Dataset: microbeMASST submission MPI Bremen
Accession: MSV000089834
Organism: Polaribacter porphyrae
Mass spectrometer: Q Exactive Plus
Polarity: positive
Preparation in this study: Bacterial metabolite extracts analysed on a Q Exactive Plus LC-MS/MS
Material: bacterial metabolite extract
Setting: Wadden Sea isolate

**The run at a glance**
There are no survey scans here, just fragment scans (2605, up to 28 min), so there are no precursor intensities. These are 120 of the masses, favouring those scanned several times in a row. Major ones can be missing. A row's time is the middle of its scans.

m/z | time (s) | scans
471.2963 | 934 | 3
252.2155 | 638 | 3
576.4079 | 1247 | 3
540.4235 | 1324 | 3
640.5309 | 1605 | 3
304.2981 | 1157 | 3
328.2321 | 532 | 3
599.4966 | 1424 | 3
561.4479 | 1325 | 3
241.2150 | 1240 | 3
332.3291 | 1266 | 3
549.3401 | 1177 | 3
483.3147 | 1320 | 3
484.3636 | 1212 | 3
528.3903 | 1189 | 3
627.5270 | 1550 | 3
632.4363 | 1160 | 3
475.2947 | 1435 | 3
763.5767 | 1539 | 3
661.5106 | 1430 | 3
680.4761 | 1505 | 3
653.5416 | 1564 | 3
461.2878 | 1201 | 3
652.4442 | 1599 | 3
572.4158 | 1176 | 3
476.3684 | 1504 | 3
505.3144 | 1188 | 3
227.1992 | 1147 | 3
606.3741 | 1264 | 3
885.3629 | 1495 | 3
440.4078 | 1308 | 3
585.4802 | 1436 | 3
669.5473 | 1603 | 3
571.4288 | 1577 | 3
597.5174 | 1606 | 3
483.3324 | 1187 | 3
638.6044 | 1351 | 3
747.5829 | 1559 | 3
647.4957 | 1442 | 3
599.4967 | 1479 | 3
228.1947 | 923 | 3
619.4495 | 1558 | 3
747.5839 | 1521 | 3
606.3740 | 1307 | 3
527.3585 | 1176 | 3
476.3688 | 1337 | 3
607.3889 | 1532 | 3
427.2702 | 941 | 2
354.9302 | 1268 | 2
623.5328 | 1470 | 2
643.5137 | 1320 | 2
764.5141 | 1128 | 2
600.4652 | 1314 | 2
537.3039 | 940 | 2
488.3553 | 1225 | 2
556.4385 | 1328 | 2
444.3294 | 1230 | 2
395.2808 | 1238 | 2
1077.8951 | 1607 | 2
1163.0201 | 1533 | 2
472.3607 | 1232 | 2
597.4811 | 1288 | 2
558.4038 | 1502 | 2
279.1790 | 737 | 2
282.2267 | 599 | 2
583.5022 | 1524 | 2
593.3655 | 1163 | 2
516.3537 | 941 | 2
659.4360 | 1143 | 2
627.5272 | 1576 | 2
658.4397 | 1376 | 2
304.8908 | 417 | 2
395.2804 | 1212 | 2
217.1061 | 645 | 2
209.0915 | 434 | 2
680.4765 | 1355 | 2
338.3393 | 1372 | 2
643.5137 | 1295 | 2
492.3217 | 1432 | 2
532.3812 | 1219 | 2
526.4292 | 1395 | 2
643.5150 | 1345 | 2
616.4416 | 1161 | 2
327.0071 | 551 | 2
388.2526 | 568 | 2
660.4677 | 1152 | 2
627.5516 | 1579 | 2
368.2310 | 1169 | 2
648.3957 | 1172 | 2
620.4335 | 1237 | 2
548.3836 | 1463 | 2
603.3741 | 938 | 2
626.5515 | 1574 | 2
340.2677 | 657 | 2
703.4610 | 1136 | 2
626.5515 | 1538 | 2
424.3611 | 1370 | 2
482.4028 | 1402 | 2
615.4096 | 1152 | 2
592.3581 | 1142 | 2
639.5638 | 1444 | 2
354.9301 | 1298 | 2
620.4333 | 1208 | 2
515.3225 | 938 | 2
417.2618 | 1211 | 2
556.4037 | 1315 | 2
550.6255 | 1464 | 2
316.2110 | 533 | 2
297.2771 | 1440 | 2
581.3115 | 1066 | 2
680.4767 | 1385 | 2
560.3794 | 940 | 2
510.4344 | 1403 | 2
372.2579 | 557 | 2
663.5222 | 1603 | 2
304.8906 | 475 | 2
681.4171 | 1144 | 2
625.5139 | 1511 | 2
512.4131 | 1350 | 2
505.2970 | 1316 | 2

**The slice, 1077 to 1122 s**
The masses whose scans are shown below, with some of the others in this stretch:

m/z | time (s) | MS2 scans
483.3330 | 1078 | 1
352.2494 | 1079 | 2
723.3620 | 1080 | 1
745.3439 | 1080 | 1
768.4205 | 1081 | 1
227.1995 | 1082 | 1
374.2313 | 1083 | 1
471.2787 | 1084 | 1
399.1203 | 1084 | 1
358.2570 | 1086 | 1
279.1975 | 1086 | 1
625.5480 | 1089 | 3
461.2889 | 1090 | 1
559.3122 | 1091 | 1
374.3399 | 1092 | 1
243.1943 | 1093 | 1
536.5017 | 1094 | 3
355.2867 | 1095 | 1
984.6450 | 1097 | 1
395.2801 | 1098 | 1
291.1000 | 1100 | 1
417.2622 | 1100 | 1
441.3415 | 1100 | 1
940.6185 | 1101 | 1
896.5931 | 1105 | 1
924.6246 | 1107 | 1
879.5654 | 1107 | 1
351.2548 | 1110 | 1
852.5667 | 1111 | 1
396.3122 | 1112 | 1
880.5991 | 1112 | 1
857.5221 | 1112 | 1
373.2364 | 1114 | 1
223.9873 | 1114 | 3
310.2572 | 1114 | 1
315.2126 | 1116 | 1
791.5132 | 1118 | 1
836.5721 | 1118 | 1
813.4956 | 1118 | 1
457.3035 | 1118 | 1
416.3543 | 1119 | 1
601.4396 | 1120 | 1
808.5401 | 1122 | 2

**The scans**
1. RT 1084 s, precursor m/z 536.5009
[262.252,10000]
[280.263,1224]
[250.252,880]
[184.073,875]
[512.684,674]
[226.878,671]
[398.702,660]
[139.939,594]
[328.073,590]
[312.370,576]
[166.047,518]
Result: C34H66NO3+; most likely C34H65NO3 as [M+H]+. No structure assigned. Confidence 0.93.
Peak formulas, by exact mass: 250.252 C17H32N+; 262.252 C18H32N+; 280.263 C18H34NO+

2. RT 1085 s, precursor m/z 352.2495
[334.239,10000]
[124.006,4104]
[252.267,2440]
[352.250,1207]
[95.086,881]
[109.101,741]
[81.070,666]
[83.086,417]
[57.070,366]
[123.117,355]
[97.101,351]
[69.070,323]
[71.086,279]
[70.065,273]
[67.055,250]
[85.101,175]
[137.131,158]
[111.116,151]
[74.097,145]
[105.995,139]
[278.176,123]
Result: C17H38NO4S+; most likely C17H37NO4S as [M+H]+. No structure assigned. Confidence 0.99. Likely class: Organic sulfonic acids and derivatives.
Peak formulas, by exact mass: 81.070 C6H9+; 83.086 C6H11+; 95.086 C7H11+; 109.101 C8H13+; 124.006 C2H6NO3S+; 252.267 C17H34N+; 334.239 C17H36NO3S+ loss of H2O; 352.250 precursor

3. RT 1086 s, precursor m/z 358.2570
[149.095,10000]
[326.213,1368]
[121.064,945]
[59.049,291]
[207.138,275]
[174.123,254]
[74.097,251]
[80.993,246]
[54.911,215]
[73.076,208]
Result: Tentative composition C19H36NO5+. Confidence 0.53.
Peak formulas, by exact mass: 121.064 C8H9O+; 149.095 C10H13O+

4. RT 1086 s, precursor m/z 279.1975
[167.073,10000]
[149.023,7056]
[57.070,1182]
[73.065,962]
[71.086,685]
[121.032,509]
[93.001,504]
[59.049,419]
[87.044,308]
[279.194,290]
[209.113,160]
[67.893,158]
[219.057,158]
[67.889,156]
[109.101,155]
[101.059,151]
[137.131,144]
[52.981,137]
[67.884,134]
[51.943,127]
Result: Tentative composition C14H31O3S+. Confidence 0.51.
Peak formulas, by exact mass: 57.070 C4H9+; 59.049 C3H7O+; 71.086 C5H11+; 73.065 C4H9O+; 93.001 C2H5O2S+ loss of C12H26O; 121.032 C4H9O2S+ loss of C10H22O; 167.073 C6H15O3S+ loss of C8H16

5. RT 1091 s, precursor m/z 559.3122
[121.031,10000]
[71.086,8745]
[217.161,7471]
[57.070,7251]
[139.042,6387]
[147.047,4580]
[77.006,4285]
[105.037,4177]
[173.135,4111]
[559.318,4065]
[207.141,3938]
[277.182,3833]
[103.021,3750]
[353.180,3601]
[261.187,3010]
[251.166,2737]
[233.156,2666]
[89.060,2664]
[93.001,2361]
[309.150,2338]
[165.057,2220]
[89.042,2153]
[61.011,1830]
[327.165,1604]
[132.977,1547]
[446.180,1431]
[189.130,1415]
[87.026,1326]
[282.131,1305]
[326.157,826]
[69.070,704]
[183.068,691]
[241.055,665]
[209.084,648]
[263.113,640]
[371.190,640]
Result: Candidate ion formulas, none certain: C25H51O11S+, score 0.71. The first would be C25H50O11S as [M+H]+. If C25H51O11S+: fragment formulas: 371.190 C15H31O10+, 353.180 C15H29O9+, 327.165 C13H27O9+, 277.182 C14H29O3S+, 263.113 C11H19O7+, 261.187 C14H29O2S+, 251.166 C12H27O3S+, 241.055 C7H13O9+, 233.156 C12H25O2S+, 217.161 C12H25OS+, 209.084 C8H17O4S+, 207.141 C10H23O2S+, 189.130 C10H21OS+, 183.068 C6H15O4S+, 173.135 C10H21S+, 165.057 C6H13O3S+, 147.047 C6H11O2S+, 139.042 C4H11O3S+, 132.977 C3HO6+, 121.031 C4H9O2S+, 105.037 C4H9OS+, 103.021 C4H7OS+, 93.001 C2H5O2S+, 89.060 C4H9O2+, 89.042 C4H9S+, 87.026 C4H7S+, 77.006 C2H5OS+, 71.086 C5H11+, 69.070 C5H9+, 61.011 C2H5S+, 57.070 C4H9+.

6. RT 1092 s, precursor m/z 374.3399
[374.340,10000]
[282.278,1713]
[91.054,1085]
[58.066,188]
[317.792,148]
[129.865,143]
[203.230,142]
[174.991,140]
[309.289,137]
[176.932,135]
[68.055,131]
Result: C25H44NO+; most likely C25H44NO as [M]+. No structure assigned. Confidence 0.93. Likely class: Benzene and substituted derivatives.
Structure candidates for C25H44NO [M]+, most likely first: benzyl-hexadecanoyl-dimethylazanium, CCCCCCCCCCCCCCCC(=O)[N+](C)(C)Cc1ccccc1: 16%; CC(=O)CCCCCCCCCCCCCC[N+](C)(C)Cc1ccccc1 (in silico): 14%; not listed: 70%
Peak formulas, by exact mass: 58.066 C3H8N+; 91.054 C7H7+; 282.278 C18H36NO+ loss of C7H8; 374.340 precursor

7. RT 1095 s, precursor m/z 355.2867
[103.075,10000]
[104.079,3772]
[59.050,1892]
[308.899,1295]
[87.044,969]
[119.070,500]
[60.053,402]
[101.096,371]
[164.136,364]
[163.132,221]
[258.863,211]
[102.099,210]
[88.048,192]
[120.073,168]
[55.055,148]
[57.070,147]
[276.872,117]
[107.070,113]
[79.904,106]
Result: C17H40NO6+; most likely C17H36O6 as [M+NH4]+. No structure assigned. Confidence 0.87. Likely class: Organooxygen compounds. What was isolated is the M+1 isotope of that ion.

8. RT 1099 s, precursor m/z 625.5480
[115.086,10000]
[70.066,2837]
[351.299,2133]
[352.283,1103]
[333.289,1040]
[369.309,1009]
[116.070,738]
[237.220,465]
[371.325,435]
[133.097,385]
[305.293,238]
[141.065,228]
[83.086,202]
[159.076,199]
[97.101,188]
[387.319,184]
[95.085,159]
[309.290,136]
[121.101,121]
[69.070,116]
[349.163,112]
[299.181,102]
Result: Tentatively CCCCCCCCCCCCCCCC(=O)OC(CCCCCCCCCCCCC)CC(=O)NC(CCCN)C(=O)O or a related isomer (C37H72N2O5, [M+H]+). Confidence 0.52. Likely class: Carboxylic acids and derivatives.
Structure candidates for C37H72N2O5 [M+H]+, most likely first: CCCCCCCCCCCCCCCC(=O)OC(CCCCCCCCCCCCC)CC(=O)NC(CCCN)C(=O)O: 42%; CCCCCCCCCCCCCCCC(=O)OC(CCCCCCCC)CCCCCCC(=O)NC(CCCN)C(=O)O: 4%; not listed: 54%
Peak formulas, by exact mass: 70.066 C4H8N+; 115.086 C5H11N2O+; 116.070 C5H10NO2+; 237.220 C16H29O+; 333.289 C21H37N2O+; 351.299 C21H39N2O2+; 352.283 C21H38NO3+; 369.309 C21H41N2O3+; 371.325 C21H43N2O3+

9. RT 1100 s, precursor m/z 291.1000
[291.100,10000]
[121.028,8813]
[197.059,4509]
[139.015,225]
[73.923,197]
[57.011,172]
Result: C19H15O3+; most likely C19H14O3 as [M+H]+. No structure assigned. Confidence 0.85.
Peak formulas, by exact mass: 121.028 C7H5O2+ loss of C12H10O; 197.059 C13H9O2+ loss of C6H6O; 291.100 precursor

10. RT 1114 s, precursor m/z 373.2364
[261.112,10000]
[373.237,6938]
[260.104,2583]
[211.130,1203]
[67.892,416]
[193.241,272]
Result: Candidate ion formulas, none certain: C23H33O4+, score 0.12.

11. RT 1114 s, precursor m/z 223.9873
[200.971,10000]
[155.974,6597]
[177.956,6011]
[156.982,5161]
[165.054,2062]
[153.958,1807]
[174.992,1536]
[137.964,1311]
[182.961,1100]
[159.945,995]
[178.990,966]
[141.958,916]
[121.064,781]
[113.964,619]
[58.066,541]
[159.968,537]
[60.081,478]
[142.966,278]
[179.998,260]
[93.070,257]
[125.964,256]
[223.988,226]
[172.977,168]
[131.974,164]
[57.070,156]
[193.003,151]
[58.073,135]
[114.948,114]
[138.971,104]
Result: Likely inorganic or metal-containing ion. Confidence 0.80.

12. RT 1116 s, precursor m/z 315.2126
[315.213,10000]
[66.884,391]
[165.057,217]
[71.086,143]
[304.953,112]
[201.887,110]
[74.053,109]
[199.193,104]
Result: Composition C15H32NaO5+; not identified further. Another ion of the same compound would help confirm this.

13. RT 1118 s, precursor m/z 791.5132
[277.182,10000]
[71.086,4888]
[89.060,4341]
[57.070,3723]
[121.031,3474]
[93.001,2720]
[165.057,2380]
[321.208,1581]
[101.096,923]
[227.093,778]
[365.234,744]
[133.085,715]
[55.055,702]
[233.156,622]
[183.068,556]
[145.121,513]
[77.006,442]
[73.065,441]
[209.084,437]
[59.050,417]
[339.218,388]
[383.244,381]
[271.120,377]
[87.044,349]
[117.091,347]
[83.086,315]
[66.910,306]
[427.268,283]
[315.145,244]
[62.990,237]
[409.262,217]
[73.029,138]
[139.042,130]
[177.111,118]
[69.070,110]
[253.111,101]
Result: Small ions: 133.085 C6H13O3+, 101.096 C6H13O+, 89.060 C4H9O2+, 71.086 C5H11+.

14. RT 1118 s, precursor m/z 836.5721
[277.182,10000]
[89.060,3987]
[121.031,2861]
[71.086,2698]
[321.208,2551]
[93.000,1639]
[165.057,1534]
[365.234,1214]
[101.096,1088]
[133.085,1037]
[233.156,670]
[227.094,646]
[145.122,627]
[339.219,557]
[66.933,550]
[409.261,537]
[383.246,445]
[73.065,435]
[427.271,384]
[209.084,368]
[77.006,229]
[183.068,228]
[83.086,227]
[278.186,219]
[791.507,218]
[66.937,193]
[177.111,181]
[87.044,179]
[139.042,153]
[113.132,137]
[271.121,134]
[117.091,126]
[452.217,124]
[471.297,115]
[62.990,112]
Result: Small ions: 145.122 C8H17O2+, 133.085 C6H13O3+, 101.096 C6H13O+, 89.060 C4H9O2+, 71.086 C5H11+.

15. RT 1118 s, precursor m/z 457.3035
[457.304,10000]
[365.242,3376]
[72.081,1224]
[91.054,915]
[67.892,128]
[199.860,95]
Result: Tentative composition C27H41N2O4+. Confidence 0.83.
Peak formulas, by exact mass: 72.081 C4H10N+; 91.054 C7H7+; 365.242 C20H33N2O4+ loss of C7H8; 457.304 precursor

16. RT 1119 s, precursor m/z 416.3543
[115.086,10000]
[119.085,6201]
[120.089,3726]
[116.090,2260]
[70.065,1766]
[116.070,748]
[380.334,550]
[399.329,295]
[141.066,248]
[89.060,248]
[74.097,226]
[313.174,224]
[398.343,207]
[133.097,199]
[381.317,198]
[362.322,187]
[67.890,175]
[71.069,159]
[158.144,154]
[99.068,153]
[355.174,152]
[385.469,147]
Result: Small ions: 119.085 C9H11+, 116.070 C5H10NO2+, 115.086 C5H11N2O+, 70.065 C4H8N+.

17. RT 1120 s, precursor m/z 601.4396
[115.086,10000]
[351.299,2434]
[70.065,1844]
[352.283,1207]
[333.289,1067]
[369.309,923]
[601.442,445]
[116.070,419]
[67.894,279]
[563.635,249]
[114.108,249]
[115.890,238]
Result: Small ions: 115.086 C5H11N2O+, 70.065 C4H8N+.

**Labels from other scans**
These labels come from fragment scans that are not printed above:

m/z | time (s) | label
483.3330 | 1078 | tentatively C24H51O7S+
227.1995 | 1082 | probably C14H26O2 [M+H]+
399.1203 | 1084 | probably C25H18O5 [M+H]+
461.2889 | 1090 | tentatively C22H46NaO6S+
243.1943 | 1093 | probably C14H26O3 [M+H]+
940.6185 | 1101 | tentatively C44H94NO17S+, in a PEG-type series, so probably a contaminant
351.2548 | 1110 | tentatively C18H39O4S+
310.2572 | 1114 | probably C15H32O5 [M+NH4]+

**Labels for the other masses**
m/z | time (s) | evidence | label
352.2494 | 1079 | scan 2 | probably C17H37NO4S [M+H]+
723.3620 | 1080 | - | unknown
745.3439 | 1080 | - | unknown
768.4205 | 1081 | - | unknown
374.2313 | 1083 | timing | probably [M+Na]+ of the molecule that gives 352.2494 (C17H37NO4S)
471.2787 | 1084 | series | probably an ethoxylated polymer, in a series 44.026 Da apart in neutral mass
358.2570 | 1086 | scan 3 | tentatively C19H36NO5+
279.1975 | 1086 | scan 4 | tentatively C14H31O3S+
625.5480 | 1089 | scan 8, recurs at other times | tentatively CCCCCCCCCCCCCCCC(=O)OC(CCCCCCCCCCCCC)CC(=O)NC(CCCN)C(=O)O or an isomer, C37H72N2O5 [M+H]+ (perhaps background, or a peak's tail)
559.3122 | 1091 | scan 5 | unknown
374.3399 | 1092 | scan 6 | probably C25H44NO [M]+
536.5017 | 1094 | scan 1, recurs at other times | probably C34H65NO3 [M+H]+ (perhaps background, or a peak's tail)
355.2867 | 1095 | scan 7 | perhaps an isotope peak of C17H40NO6+
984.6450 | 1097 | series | probably an ethoxylated polymer, in a series 44.026 Da apart in neutral mass
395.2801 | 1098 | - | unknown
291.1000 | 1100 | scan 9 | probably C19H14O3 [M+H]+
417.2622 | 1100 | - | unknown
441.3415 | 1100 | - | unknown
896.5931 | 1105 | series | probably an ethoxylated polymer, in a series 44.026 Da apart in neutral mass
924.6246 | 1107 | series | probably an ethoxylated polymer, in a series 44.026 Da apart in neutral mass
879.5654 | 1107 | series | probably an ethoxylated polymer, in a series 44.026 Da apart in neutral mass
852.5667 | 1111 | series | probably an ethoxylated polymer, in a series 44.026 Da apart in neutral mass
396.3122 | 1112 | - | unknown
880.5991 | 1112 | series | probably an ethoxylated polymer, in a series 44.026 Da apart in neutral mass
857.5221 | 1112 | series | probably an ethoxylated polymer, in a series 44.026 Da apart in neutral mass
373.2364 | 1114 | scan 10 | unknown
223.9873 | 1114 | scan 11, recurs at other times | probably an inorganic or metal-containing ion (perhaps background, or a peak's tail)
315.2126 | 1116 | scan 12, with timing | probably [M+Na]+ of the molecule that gives 310.2572 (C15H32O5)
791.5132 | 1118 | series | probably an ethoxylated polymer, in a series 44.026 Da apart in neutral mass
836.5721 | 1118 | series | probably an ethoxylated polymer, in a series 44.026 Da apart in neutral mass
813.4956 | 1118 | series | probably an ethoxylated polymer, in a series 44.026 Da apart in neutral mass
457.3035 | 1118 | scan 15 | tentatively C27H41N2O4+
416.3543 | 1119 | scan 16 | unknown
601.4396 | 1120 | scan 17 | unknown
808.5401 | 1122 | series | probably an ethoxylated polymer, in a series 44.026 Da apart in neutral mass

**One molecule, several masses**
- At 1079 s, 2 masses probably come from one molecule, C17H37NO4S: 352.2494 [M+H]+ and 374.2313 [M+Na]+.
- At 1114 s, 2 masses probably come from one molecule, C15H32O5: 310.2572 [M+NH4]+ and 315.2126 [M+Na]+.